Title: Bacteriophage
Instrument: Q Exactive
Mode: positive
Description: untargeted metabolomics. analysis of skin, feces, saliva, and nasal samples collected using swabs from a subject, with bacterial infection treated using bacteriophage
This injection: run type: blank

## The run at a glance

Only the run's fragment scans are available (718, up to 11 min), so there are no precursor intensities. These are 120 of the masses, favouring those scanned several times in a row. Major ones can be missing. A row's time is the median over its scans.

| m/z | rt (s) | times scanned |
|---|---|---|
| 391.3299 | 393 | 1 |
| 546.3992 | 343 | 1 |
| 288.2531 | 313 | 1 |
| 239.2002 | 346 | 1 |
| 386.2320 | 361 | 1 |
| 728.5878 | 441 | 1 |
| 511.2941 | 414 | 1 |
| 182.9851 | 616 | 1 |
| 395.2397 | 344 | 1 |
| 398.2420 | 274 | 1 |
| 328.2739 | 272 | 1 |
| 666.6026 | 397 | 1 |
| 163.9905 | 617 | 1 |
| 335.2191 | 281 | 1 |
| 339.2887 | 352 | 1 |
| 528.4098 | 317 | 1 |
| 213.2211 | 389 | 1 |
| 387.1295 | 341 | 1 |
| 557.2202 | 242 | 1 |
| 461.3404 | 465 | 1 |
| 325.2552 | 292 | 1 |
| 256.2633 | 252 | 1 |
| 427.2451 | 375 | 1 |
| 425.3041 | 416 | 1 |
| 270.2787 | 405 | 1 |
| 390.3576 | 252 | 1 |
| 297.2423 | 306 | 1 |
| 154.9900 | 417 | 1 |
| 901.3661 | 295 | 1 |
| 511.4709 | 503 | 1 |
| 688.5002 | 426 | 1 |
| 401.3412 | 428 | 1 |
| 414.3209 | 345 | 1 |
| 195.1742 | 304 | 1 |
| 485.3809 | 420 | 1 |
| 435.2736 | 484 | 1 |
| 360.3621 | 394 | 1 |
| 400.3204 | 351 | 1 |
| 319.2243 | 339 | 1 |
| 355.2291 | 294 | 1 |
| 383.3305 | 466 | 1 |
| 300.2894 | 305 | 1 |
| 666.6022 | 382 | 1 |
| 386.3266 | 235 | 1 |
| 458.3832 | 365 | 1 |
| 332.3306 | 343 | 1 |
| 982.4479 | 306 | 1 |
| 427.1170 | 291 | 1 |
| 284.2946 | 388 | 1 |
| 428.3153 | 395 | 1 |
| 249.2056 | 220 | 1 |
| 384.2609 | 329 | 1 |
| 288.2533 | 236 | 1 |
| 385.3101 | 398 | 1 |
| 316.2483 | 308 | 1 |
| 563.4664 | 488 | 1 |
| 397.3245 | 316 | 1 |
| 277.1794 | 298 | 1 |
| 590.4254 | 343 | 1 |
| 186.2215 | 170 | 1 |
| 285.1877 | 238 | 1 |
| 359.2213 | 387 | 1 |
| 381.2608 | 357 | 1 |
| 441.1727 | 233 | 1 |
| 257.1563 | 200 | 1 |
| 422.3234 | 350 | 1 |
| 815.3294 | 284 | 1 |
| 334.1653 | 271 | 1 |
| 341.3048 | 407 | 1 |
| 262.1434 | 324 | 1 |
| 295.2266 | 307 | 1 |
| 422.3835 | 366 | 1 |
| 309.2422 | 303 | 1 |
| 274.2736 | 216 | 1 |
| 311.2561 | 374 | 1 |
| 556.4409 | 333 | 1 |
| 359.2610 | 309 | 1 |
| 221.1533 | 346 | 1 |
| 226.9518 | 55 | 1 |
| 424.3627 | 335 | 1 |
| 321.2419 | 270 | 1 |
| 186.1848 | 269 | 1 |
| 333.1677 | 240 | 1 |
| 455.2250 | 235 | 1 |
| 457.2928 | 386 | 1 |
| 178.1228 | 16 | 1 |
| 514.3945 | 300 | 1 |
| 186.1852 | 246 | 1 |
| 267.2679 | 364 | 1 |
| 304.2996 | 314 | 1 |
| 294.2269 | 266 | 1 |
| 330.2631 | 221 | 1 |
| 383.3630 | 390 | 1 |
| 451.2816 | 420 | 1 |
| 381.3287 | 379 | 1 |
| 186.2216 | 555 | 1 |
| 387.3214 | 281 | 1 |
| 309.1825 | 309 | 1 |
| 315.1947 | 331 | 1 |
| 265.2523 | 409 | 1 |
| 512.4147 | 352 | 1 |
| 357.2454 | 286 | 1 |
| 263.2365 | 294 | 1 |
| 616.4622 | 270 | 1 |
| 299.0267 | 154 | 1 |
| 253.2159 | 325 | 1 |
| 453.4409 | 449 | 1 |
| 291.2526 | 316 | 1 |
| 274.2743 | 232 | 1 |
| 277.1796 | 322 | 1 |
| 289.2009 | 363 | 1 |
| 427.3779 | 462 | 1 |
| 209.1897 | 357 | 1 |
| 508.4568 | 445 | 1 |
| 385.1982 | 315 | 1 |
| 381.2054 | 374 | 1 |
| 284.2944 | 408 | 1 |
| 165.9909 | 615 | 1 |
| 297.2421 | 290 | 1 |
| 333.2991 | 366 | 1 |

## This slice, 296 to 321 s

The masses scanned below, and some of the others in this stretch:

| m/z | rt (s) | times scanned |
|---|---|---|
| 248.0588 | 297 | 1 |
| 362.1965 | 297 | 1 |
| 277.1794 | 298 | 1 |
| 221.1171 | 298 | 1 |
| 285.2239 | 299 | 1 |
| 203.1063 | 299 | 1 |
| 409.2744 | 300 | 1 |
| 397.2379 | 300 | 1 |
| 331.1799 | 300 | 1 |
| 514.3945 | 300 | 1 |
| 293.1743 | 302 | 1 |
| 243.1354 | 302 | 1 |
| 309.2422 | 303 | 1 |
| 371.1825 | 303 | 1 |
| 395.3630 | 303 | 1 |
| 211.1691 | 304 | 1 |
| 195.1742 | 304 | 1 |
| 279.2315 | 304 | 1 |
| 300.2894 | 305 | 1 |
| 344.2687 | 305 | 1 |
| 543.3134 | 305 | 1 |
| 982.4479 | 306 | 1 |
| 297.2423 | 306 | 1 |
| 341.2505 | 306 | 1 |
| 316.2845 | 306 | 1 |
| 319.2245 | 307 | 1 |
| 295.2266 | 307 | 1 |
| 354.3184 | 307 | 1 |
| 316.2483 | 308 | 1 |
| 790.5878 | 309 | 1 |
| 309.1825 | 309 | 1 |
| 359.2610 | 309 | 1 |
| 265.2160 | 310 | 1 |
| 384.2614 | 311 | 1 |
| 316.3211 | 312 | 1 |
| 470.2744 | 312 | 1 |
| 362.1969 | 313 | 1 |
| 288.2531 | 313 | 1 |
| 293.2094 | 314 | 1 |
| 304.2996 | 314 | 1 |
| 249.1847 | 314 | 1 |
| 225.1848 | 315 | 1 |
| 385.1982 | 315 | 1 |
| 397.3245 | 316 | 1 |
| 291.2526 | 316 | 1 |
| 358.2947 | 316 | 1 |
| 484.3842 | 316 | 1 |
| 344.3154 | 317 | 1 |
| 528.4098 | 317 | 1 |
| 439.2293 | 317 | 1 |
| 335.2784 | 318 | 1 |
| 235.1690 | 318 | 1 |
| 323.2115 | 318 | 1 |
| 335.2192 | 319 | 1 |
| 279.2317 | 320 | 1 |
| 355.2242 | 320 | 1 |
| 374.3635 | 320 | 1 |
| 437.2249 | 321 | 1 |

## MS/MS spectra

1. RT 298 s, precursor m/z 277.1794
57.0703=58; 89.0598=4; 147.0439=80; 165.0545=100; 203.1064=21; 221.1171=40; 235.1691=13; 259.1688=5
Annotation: Composition C17H25O3+; not identified further. Confidence 1.00. Class: Cinnamic acids and derivatives.
Peaks: 57.0703 C4H9+; 147.0439 C9H7O2+; 165.0545 C9H9O3+; 203.1064 C13H15O2+ (loss of C4H10O); 221.1171 C13H17O3+ (loss of C4H8); 235.1691 C15H23O2+ (loss of C2H2O); 259.1688 C17H23O2+ (loss of H2O)

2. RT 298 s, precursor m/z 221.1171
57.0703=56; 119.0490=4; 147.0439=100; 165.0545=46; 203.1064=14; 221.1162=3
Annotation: Composition C13H17O3+; not identified further. Confidence 1.00. Class: Cinnamic acids and derivatives.
Peaks: 57.0703 C4H9+; 147.0439 C9H7O2+ (loss of C4H10O); 165.0545 C9H9O3+ (loss of C4H8); 203.1064 C13H15O2+ (loss of H2O); 221.1162 C13H17O3+ (precursor)

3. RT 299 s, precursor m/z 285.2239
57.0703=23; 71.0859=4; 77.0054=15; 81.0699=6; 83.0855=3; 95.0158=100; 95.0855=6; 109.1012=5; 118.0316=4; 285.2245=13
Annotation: Fragments with one fitting formula: 109.1012 C8H13+, 95.0855 C7H11+, 81.0699 C6H9+, 57.0703 C4H9+.

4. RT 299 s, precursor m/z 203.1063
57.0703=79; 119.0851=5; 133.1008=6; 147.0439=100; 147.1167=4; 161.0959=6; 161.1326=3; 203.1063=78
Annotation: Composition C13H15O2+; not identified further. Confidence 0.99.
Peaks: 57.0703 C4H9+; 119.0851 C9H11+ (loss of C4H4O2); 133.1008 C10H13+ (loss of C3H2O2); 147.0439 C9H7O2+ (loss of C4H8); 147.1167 C11H15+ (loss of C2O2); 161.0959 C11H13O+ (loss of C2H2O); 203.1063 C13H15O2+ (precursor)

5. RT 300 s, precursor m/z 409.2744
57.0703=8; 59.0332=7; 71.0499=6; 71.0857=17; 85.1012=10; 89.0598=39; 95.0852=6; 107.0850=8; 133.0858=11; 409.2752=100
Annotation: Fragments with one fitting formula: 133.0858 C6H13O3+, 107.0850 C8H11+, 95.0852 C7H11+, 89.0598 C4H9O2+, 85.1012 C6H13+, 71.0857 C5H11+, 57.0703 C4H9+.

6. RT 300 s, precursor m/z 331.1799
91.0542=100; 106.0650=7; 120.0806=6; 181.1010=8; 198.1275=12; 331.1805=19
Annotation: C22H23N2O+; most likely C22H22N2O as [M+H]+. No structure assigned. Confidence 0.97.
Peaks: 91.0542 C7H7+; 106.0650 C7H8N+; 120.0806 C8H10N+; 181.1010 C14H13+; 198.1275 C14H16N+; 331.1805 C22H23N2O+ (precursor)

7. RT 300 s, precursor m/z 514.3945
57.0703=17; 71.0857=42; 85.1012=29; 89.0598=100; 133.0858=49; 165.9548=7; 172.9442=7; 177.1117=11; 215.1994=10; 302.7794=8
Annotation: C25H56NO9+; most likely C25H52O9 as [M+NH4]+. No structure assigned. Confidence 0.94. Class: Organooxygen compounds.
Peaks: 57.0703 C4H9+; 71.0857 C5H11+; 85.1012 C6H13+; 89.0598 C4H9O2+; 133.0858 C6H13O3+; 177.1117 C8H17O4+
Possible structures for C25H52O9 [M+NH4]+ (probability): CCCCCCCCCOCCOCCOCCOCCOCCOCCOCCOCCO: 0.46; CC(C)CCCCCCOCCOCCOCCOCCOCCOCCOCCOCCO (in silico): 0.03; not listed: 0.51

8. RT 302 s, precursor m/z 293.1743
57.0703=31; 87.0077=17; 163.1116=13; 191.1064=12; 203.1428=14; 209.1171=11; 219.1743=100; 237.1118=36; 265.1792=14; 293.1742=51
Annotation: Composition C17H25O4+; not identified further. Confidence 0.99.
Peaks: 57.0703 C4H9+; 87.0077 C3H3O3+; 163.1116 C11H15O+; 191.1064 C12H15O2+; 203.1428 C14H19O+ (loss of C3H6O3); 209.1171 C12H17O3+ (loss of C5H8O); 219.1743 C15H23O+ (loss of C2H2O3); 237.1118 C13H17O4+ (loss of C4H8); 265.1792 C16H25O3+ (loss of CO); 293.1742 C17H25O4+ (precursor)

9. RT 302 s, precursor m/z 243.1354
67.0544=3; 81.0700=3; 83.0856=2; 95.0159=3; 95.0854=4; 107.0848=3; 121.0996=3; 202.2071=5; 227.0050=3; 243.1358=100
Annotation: Ion formula probably C14H20NaO2+. This ion alone may not settle the call. Confidence 0.87.
Peaks: 67.0544 C5H7+; 81.0700 C6H9+; 83.0856 C6H11+; 95.0854 C7H11+; 107.0848 C8H11+; 243.1358 C14H20NaO2+ (precursor)

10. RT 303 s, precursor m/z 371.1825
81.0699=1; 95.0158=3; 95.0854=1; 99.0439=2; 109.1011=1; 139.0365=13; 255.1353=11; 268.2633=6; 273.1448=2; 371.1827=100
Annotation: C20H28NaO5+; most likely C20H28O5 as [M+Na]+. No structure assigned. Confidence 0.99. Class: Prenol lipids.
Peaks: 81.0699 C6H9+; 95.0854 C7H11+; 99.0439 C5H7O2+; 109.1011 C8H13+; 139.0365 C5H8NaO3+; 255.1353 C15H20NaO2+; 371.1827 C20H28NaO5+ (precursor)
Possible structures for C20H28O5 [M+Na]+ (probability): CC(C)C1=C2CCC(C)(OC(=O)C3(C)OC3C)C(=O)CC2(C)CC1=O: 0.16; CC=C(CO)C(=O)OC1CC(C)C2(C)CC3=C(C)C(=O)OC3CC2C1: 0.09; CC(C)C1=C2CCC(C)(OC(=O)C3OC3(C)C)C(=O)CC2(C)CC1=O: 0.04; not listed: 0.71

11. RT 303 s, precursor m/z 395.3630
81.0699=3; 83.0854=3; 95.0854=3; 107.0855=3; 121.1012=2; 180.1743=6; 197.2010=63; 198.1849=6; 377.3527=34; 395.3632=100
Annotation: Ion formula probably C24H47N2O2+. Confidence 0.78.
Peaks: 81.0699 C6H9+; 83.0854 C6H11+; 95.0854 C7H11+; 107.0855 C8H11+; 180.1743 C12H22N+; 197.2010 C12H25N2+; 198.1849 C12H24NO+; 377.3527 C24H45N2O+ (loss of H2O); 395.3632 C24H47N2O2+ (precursor)

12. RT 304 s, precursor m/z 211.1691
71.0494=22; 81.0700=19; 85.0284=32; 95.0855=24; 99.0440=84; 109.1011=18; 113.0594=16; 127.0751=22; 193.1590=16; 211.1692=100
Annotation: Composition C13H23O2+; not identified further. This ion alone may not settle the call. Confidence 0.98.
Peaks: 71.0494 C4H7O+; 81.0700 C6H9+; 85.0284 C4H5O2+; 95.0855 C7H11+; 99.0440 C5H7O2+; 109.1011 C8H13+; 113.0594 C6H9O2+ (loss of C7H14); 127.0751 C7H11O2+ (loss of C6H12); 193.1590 C13H21O+ (loss of H2O); 211.1692 C13H23O2+ (precursor)

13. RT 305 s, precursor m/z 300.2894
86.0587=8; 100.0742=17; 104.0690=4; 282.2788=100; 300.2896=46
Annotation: Tentatively the lipid SPB 18:1;O2 (C18H37NO2, [M+H]+). Confidence 0.58.
Peaks: 282.2788 C18H36NO+ (loss of H2O); 300.2896 C18H38NO2+ (precursor)

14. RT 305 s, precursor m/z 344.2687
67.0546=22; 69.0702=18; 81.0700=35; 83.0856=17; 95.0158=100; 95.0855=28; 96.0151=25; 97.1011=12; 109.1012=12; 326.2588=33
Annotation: Mass differences fit H2O to 326.2588. Fragments with one fitting formula: 109.1012 C8H13+, 97.1011 C7H13+, 95.0855 C7H11+, 83.0856 C6H11+, 81.0700 C6H9+, 69.0702 C5H9+, 67.0546 C5H7+.

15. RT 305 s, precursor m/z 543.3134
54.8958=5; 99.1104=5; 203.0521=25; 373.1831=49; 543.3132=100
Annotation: C26H48NaO10+; most likely C26H48O10 as [M+Na]+. No structure assigned. Confidence 0.73.
Peaks: 203.0521 C6H12NaO6+; 373.1831 C16H30NaO8+; 543.3132 C26H48NaO10+ (precursor)
Possible structures for C26H48O10 [M+Na]+ (probability): CCCCCCCC(CC(=O)O)OC(=O)CC(CCCCCCC)OC1OC(CO)C(O)C(O)C1O (in silico): 0.10; not listed: 0.90

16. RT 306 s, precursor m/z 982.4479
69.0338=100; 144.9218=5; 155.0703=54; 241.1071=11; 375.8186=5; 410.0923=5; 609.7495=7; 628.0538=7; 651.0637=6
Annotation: C44H72NO23+; most likely C44H68O23 as [M+NH4]+. No structure assigned. Confidence 0.88.
Peaks: 69.0338 C4H5O+; 155.0703 C8H11O3+; 241.1071 C12H17O5+; 410.0923 C14H20NO13+
Possible structures for C44H68O23 [M+NH4]+ (probability): CC(O)CC(=O)OC(C)CC(=O)OC(C)CC(=O)OC(C)CC(=O)OC(C)CC(=O)OC(C)CC(=O)OC(C)CC(=O)OC(C)CC(=O)OC(C)CC(=O)OC(C)CC(=O)OC(C)CC(=O)O (in silico): 0.19; not listed: 0.81

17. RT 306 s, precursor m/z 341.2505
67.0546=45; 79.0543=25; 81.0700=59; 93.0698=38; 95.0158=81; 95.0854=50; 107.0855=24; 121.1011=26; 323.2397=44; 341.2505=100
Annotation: Mass differences fit H2O to 323.2397. Candidate ion formulas, none certain: C20H37O2S+, score 0.77. If C20H37O2S+: peaks explained: 323.2397 C20H35OS+, 121.1011 C9H13+, 107.0855 C8H11+, 95.0854 C7H11+, 95.0158 C2H7O2S+, 93.0698 C7H9+, 81.0700 C6H9+, 79.0543 C6H7+, 67.0546 C5H7+.

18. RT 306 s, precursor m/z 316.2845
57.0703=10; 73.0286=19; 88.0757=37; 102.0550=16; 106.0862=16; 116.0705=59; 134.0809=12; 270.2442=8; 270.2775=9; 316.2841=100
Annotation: [M+H]+ of C18H37NO3; a weak lead is CCCCCCCCCCCCCCNC(C(=O)O)C(C)O or something close to it. Confidence 0.52.
Peaks: 57.0703 C4H9+; 73.0286 C3H5O2+; 88.0757 C4H10NO+; 102.0550 C4H8NO2+; 106.0862 C4H12NO2+; 116.0705 C5H10NO2+; 134.0809 C5H12NO3+; 316.2841 C18H38NO3+ (precursor)

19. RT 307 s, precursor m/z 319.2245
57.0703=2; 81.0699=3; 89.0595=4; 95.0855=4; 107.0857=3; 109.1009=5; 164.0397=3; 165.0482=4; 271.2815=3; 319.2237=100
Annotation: Tentatively the lipid FA 18:2;O (C18H32O3, [M+Na]+). This ion alone may not settle the call. Confidence 0.52.
Peaks: 57.0703 C4H9+; 81.0699 C6H9+; 95.0855 C7H11+; 107.0857 C8H11+; 109.1009 C8H13+; 319.2237 C18H32NaO3+ (precursor)

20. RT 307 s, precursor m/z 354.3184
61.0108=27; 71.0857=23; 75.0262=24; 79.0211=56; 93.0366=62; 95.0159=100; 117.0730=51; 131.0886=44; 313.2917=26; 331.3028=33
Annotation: Fragments with one fitting formula: 71.0857 C5H11+.

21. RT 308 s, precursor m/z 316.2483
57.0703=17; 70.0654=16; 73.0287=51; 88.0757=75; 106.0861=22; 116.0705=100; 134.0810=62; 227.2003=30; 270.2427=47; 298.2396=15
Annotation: Composition C17H34NO4+; not identified further. Confidence 1.00. Class: Fatty Acyls.
Peaks: 57.0703 C4H9+; 70.0654 C4H8N+; 73.0287 C3H5O2+; 88.0757 C4H10NO+; 106.0861 C4H12NO2+; 116.0705 C5H10NO2+; 134.0810 C5H12NO3+; 227.2003 C14H27O2+ (loss of C3H7NO2); 270.2427 C16H32NO2+ (loss of CH2O2)

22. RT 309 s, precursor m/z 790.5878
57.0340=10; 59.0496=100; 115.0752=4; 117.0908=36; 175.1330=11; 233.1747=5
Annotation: Likely CC(O)COC(C)COC(C)COC(C)COC(C)COC(C)COC(C)COC(C)COC(C)COC(C)COC(C)COC(C)COC(C)CO (C39H80O14, [M+NH4]+). Confidence 0.76. Class: Organooxygen compounds.
Peaks: 57.0340 C3H5O+; 59.0496 C3H7O+; 115.0752 C6H11O2+; 117.0908 C6H13O2+; 175.1330 C9H19O3+; 233.1747 C12H25O4+
Possible structures for C39H80O14 [M+NH4]+ (probability): CC(O)COC(C)COC(C)COC(C)COC(C)COC(C)COC(C)COC(C)COC(C)COC(C)COC(C)COC(C)COC(C)CO: 0.76; not listed: 0.24

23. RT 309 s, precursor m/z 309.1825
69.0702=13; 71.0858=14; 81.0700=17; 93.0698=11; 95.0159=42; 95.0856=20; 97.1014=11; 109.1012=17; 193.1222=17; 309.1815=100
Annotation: C14H30O5P+; most likely C14H29O5P as [M+H]+. No structure assigned. Confidence 0.82. Class: Organic phosphonic acids and derivatives. A better scan would help confirm this.
Peaks: 69.0702 C5H9+; 71.0858 C5H11+; 81.0700 C6H9+; 93.0698 C7H9+; 95.0856 C7H11+; 97.1014 C7H13+; 109.1012 C8H13+; 193.1222 C12H17O2+; 309.1815 C14H30O5P+ (precursor)

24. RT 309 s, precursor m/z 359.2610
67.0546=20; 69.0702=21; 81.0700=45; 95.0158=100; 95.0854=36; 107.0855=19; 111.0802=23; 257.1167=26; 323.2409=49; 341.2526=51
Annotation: Mass differences fit 2 H2O to 323.2409. Fragments with one fitting formula: 111.0802 C7H11O+, 107.0855 C8H11+, 95.0854 C7H11+, 81.0700 C6H9+, 69.0702 C5H9+, 67.0546 C5H7+.

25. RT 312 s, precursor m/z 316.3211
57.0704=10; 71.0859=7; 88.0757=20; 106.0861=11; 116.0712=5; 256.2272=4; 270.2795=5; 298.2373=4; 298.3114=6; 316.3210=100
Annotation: C19H42NO2+; most likely C19H41NO2 as [M+H]+. No structure assigned. Confidence 0.85.
Peaks: 57.0704 C4H9+; 71.0859 C5H11+; 88.0757 C4H10NO+; 106.0861 C4H12NO2+; 270.2795 C17H36NO+ (loss of C2H6O); 298.3114 C19H40NO+ (loss of H2O); 316.3210 C19H42NO2+ (precursor)
Possible structures (probability): 2-[2-hydroxyethyl(pentadecyl)amino]ethanol, CCCCCCCCCCCCCCCN(CCO)CCO as [M+H]+: 0.43; FA 19:0, CCCCCCCCCCCCCCCCCCC(=O)O as [M+NH4]+: 0.13; Methyl stearate, CCCCCCCCCCCCCCCCCC(=O)OC as [M+NH4]+: 0.06; not listed: 0.38

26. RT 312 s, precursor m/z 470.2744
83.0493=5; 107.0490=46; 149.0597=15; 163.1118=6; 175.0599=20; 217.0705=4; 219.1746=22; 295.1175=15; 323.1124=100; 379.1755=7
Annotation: Ion formula probably C24H40NO8+. Confidence 0.54.
Peaks: 83.0493 C5H7O+; 107.0490 C7H7O+; 149.0597 C9H9O2+; 163.1118 C11H15O+; 175.0599 C7H11O5+; 219.1746 C15H23O+; 295.1175 C15H19O6+
Possible structures for C24H36O8 [M+NH4]+ (probability): CC(C)(C)c1cc(CCC(=O)OCC(CO)(COC=O)COC=O)cc(C(C)(C)C)c1O (in silico): 0.13; not listed: 0.87

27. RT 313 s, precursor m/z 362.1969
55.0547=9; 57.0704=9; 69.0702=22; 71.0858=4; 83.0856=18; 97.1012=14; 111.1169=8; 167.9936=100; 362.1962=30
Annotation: Fragments with one fitting formula: 111.1169 C8H15+, 97.1012 C7H13+, 83.0856 C6H11+, 69.0702 C5H9+, 57.0704 C4H9+, 55.0547 C4H7+. Candidate ion formulas, none certain: C21H32NS2+, score 0.09.

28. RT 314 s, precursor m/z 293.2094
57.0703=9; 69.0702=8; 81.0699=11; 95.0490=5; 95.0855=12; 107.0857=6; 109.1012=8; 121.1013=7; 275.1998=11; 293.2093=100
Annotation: Mass differences fit H2O to 275.1998. Fragments with one fitting formula: 121.1013 C9H13+, 109.1012 C8H13+, 107.0857 C8H11+, 95.0855 C7H11+, 95.0490 C6H7O+, 81.0699 C6H9+, 69.0702 C5H9+, 57.0703 C4H9+.

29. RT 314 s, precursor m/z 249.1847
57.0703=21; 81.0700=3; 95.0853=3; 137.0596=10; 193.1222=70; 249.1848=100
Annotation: Likely 3',5'-Bis(tert-butyl)-4'-hydroxyacetophenone, CC(=O)c1cc(C(C)(C)C)c(O)c(C(C)(C)C)c1 (C16H24O2, [M+H]+). Confidence 0.76.
Peaks: 57.0703 C4H9+; 137.0596 C8H9O2+; 193.1222 C12H17O2+ (loss of C4H8); 249.1848 C16H25O2+ (precursor)
Possible structures for C16H24O2 [M+H]+ (probability): 3',5'-Bis(tert-butyl)-4'-hydroxyacetophenone, CC(=O)c1cc(C(C)(C)C)c(O)c(C(C)(C)C)c1: 0.76; 1-(3,5-ditert-butyl-2-hydroxyphenyl)ethanone, CC(=O)c1cc(C(C)(C)C)cc(C(C)(C)C)c1O: 0.03; 7-tert-butyl-2,2,8-trimethyl-3,4-dihydrochromen-6-ol, Cc1c2c(cc(O)c1C(C)(C)C)CCC(C)(C)O2: 0.03; not listed: 0.18

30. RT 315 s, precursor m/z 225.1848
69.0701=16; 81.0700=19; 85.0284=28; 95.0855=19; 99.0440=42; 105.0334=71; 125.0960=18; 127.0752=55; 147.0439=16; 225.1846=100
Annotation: Composition C14H25O2+; not identified further. Confidence 1.00.
Peaks: 69.0701 C5H9+; 81.0700 C6H9+; 85.0284 C4H5O2+; 95.0855 C7H11+; 99.0440 C5H7O2+; 125.0960 C8H13O+; 127.0752 C7H11O2+ (loss of C7H14); 225.1846 C14H25O2+ (precursor)

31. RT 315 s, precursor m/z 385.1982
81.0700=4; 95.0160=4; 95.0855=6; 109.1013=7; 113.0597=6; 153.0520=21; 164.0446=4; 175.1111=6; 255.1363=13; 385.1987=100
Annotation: Ion formula probably C21H30NaO5+. Confidence 0.89.
Peaks: 81.0700 C6H9+; 95.0855 C7H11+; 109.1013 C8H13+; 113.0597 C6H9O2+; 153.0520 C6H10NaO3+; 175.1111 C12H15O+; 255.1363 C15H20NaO2+; 385.1987 C21H30NaO5+ (precursor)

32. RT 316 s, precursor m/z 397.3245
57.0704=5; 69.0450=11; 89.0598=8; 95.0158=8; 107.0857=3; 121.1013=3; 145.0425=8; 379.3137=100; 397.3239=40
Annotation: Mass differences fit H2O to 379.3137. Fragments with one fitting formula: 89.0598 C4H9O2+, 69.0450 C3H5N2+, 57.0704 C4H9+. Candidate ion formulas, none certain: C23H45N2OS+, score 0.44.

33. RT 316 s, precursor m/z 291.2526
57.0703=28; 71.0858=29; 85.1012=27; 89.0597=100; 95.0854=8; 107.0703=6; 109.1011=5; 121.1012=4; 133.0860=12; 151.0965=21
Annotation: [M+H]+ of C16H34O4; a weak lead is 2-[2-(2-decoxyethoxy)ethoxy]ethanol, CCCCCCCCCCOCCOCCOCCO or something close to it. Confidence 0.68. Class: Organooxygen compounds.
Peaks: 57.0703 C4H9+; 71.0858 C5H11+; 85.1012 C6H13+; 95.0854 C7H11+; 107.0703 C4H11O3+; 109.1011 C8H13+; 121.1012 C9H13+; 151.0965 C6H15O4+

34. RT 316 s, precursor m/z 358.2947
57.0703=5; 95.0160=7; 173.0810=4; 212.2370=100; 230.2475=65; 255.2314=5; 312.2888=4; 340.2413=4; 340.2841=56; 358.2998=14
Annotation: Composition C20H40NO4+; not identified further. Confidence 0.95.
Peaks: 57.0703 C4H9+; 173.0810 C8H13O4+; 212.2370 C14H30N+; 230.2475 C14H32NO+; 255.2314 C16H31O2+; 312.2888 C19H38NO2+ (loss of CH2O2); 340.2841 C20H38NO3+ (loss of H2O)

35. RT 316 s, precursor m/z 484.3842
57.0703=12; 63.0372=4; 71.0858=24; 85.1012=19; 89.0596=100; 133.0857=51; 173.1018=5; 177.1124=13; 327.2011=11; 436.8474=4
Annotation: [M+NH4]+ of C24H50O8; a weak lead is CCCCCCCCCCOCCOCCOCCOCCOCCOCCOCCO or something close to it. Confidence 0.65. Class: Organooxygen compounds.
Peaks: 57.0703 C4H9+; 71.0858 C5H11+; 85.1012 C6H13+; 89.0596 C4H9O2+; 133.0857 C6H13O3+; 177.1124 C8H17O4+; 327.2011 C14H31O8+

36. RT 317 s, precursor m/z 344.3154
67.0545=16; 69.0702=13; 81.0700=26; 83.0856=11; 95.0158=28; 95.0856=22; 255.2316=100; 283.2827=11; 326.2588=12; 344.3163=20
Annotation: Candidate ion formulas, none certain: C20H42NO3+, score 0.66. The first would be C20H41NO3 as [M+H]+. If C20H42NO3+: fragment formulas: 255.2316 C16H31O2+, 95.0856 C7H11+, 83.0856 C6H11+, 81.0700 C6H9+, 69.0702 C5H9+, 67.0545 C5H7+.

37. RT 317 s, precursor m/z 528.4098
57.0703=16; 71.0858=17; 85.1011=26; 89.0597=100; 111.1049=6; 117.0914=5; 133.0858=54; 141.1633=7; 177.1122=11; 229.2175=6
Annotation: [M+NH4]+ of C26H54O9; probably CCCCCCCCCCOCCOCCOCCOCCOCCOCCOCCOCCO or a near isomer. Confidence 0.70. Class: Organooxygen compounds.
Peaks: 57.0703 C4H9+; 71.0858 C5H11+; 85.1011 C6H13+; 89.0597 C4H9O2+; 117.0914 C6H13O2+; 133.0858 C6H13O3+; 141.1633 C10H21+; 177.1122 C8H17O4+

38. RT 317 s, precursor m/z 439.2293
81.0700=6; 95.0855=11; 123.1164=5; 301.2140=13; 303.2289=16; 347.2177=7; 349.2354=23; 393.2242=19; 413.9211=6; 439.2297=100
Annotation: Ion formula probably C21H36NaO8+. Confidence 0.60.
Peaks: 81.0700 C6H9+; 95.0855 C7H11+; 123.1164 C9H15+; 301.2140 C18H30NaO2+; 303.2289 C18H32NaO2+; 349.2354 C19H34NaO4+ (loss of C2H2O4); 393.2242 C20H34NaO6+ (loss of CH2O2); 439.2297 C21H36NaO8+ (precursor)

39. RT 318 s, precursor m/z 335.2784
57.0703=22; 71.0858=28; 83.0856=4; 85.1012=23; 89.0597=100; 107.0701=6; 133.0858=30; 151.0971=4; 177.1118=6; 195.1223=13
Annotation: [M+H]+ of C18H38O5; a weak lead is 2-[2-[2-(2-decoxyethoxy)ethoxy]ethoxy]ethanol, CCCCCCCCCCOCCOCCOCCOCCO or something close to it. Confidence 0.69. Class: Organooxygen compounds.
Peaks: 57.0703 C4H9+; 71.0858 C5H11+; 83.0856 C6H11+; 85.1012 C6H13+; 107.0701 C4H11O3+; 195.1223 C8H19O5+

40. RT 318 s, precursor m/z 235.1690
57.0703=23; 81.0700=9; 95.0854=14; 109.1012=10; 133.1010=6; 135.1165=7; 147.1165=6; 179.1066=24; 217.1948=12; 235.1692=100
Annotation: C15H23O2+; most likely C15H22O2 as [M+H]+. No structure assigned. Confidence 0.97.
Peaks: 57.0703 C4H9+; 81.0700 C6H9+; 95.0854 C7H11+; 109.1012 C8H13+; 133.1010 C10H13+; 135.1165 C10H15+; 147.1165 C11H15+ (loss of C4H8O2); 179.1066 C11H15O2+ (loss of C4H8); 235.1692 C15H23O2+ (precursor)
Possible structures for C15H22O2 [M+H]+ (probability): 3,5-Ditert-butyl-4-hydroxybenzaldehyde, CC(C)(C)c1cc(C=O)cc(C(C)(C)C)c1O: 0.22; 3,5-Di-tert-butylsalicylaldehyde, CC(C)(C)c1cc(C=O)c(O)c(C(C)(C)C)c1: 0.13; 3,5-Di-tert-butylbenzoic acid, CC(C)(C)c1cc(C(=O)O)cc(C(C)(C)C)c1: 0.04; not listed: 0.61

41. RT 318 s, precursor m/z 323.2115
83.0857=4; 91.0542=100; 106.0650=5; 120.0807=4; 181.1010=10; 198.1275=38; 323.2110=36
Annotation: C21H27N2O+; most likely C21H26N2O as [M+H]+. No structure assigned. Confidence 0.99. Class: Benzene and substituted derivatives.
Peaks: 83.0857 C6H11+; 91.0542 C7H7+; 106.0650 C7H8N+; 120.0807 C8H10N+; 181.1010 C14H13+; 198.1275 C14H16N+; 323.2110 C21H27N2O+ (precursor)
Possible structures for C21H26N2O [M+H]+ (probability): 3-Cyclohexyl-1,1-dibenzylurea, O=C(NC1CCCCC1)N(Cc1ccccc1)Cc1ccccc1: 0.35; not listed: 0.65

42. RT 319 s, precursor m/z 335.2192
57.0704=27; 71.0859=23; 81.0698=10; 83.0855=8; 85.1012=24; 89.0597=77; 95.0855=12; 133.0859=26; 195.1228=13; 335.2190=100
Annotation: Composition C18H32NaO4+; not identified further. This ion alone may not settle the call. Confidence 0.91.
Peaks: 57.0704 C4H9+; 71.0859 C5H11+; 81.0698 C6H9+; 83.0855 C6H11+; 85.1012 C6H13+; 95.0855 C7H11+; 335.2190 C18H32NaO4+ (precursor)

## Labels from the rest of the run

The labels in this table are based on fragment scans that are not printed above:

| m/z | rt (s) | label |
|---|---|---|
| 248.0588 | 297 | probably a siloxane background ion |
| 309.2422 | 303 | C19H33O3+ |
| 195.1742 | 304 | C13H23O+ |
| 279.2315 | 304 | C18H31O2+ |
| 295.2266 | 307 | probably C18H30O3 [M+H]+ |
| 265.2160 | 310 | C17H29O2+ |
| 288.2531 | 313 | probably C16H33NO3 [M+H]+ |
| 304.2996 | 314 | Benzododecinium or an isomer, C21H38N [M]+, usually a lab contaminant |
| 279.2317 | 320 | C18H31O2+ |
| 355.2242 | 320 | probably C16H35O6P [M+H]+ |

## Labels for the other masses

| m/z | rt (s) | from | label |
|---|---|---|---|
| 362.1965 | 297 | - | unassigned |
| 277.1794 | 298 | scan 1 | C17H25O3+ |
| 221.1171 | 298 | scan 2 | C13H17O3+ |
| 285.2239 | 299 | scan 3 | unassigned |
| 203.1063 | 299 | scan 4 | C13H15O2+ |
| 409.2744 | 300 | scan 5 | unassigned |
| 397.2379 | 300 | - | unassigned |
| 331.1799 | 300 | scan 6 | probably C22H22N2O [M+H]+ |
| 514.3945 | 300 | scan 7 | probably C25H52O9 [M+NH4]+ |
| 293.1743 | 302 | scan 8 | C17H25O4+ |
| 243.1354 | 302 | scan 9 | tentatively C14H20NaO2+ |
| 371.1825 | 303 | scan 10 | probably C20H28O5 [M+Na]+ |
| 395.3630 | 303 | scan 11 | tentatively C24H47N2O2+ |
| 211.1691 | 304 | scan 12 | probably C13H23O2+ |
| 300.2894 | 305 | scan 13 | tentatively SPB 18:1;O2, C18H37NO2 [M+H]+ |
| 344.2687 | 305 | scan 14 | unassigned |
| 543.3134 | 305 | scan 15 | probably C26H48O10 [M+Na]+ |
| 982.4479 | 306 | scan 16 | probably C44H68O23 [M+NH4]+ |
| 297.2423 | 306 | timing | probably [M+H]+ of the molecule that gives 319.2245 (tentatively FA 18:2;O) |
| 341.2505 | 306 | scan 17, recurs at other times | unassigned (perhaps background, or a peak's tail) |
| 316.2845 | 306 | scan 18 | tentatively CCCCCCCCCCCCCCNC(C(=O)O)C(C)O or an isomer, C18H37NO3 [M+H]+ |
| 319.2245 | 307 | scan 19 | tentatively FA 18:2;O, C18H32O3 [M+Na]+ |
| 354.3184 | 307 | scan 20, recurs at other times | unassigned (perhaps background, or a peak's tail) |
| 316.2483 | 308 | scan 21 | C17H34NO4+ |
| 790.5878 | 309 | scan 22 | likely CC(O)COC(C)COC(C)COC(C)COC(C)COC(C)COC(C)COC(C)COC(C)COC(C)COC(C)COC(C)COC(C)CO, C39H80O14 [M+NH4]+, usually a lab contaminant |
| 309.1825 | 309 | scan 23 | probably C14H29O5P [M+H]+ |
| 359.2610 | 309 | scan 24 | unassigned |
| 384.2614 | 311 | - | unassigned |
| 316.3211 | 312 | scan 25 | probably C19H41NO2 [M+H]+ |
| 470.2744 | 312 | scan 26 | tentatively C24H40NO8+ |
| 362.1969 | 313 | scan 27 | unassigned |
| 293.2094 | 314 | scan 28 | unassigned |
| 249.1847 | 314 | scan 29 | likely 3',5'-Bis(tert-butyl)-4'-hydroxyacetophenone, C16H24O2 [M+H]+, usually a lab contaminant |
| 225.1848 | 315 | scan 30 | C14H25O2+ |
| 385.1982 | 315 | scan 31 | tentatively C21H30NaO5+ |
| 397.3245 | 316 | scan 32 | unassigned |
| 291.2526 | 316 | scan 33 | tentatively 2-[2-(2-decoxyethoxy)ethoxy]ethanol or an isomer, C16H34O4 [M+H]+, usually a lab contaminant |
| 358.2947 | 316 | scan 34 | C20H40NO4+ |
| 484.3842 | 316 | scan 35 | tentatively CCCCCCCCCCOCCOCCOCCOCCOCCOCCOCCO or an isomer, C24H50O8 [M+NH4]+, usually a lab contaminant |
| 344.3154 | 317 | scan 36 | unassigned |
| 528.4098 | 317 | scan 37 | likely CCCCCCCCCCOCCOCCOCCOCCOCCOCCOCCOCCO or an isomer, C26H54O9 [M+NH4]+, usually a lab contaminant |
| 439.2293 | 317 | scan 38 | tentatively C21H36NaO8+ |
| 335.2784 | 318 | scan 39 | tentatively 2-[2-[2-(2-decoxyethoxy)ethoxy]ethoxy]ethanol or an isomer, C18H38O5 [M+H]+, usually a lab contaminant |
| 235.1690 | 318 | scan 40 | probably C15H22O2 [M+H]+ |
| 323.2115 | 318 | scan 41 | probably C21H26N2O [M+H]+ |
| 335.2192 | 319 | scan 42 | probably C18H32NaO4+ |
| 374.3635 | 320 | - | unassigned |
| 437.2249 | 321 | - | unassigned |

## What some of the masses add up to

- At 307 s, 2 masses probably come from one molecule, tentatively FA 18:2;O (C18H32O3): 319.2245 [M+Na]+ and 297.2423 [M+H]+.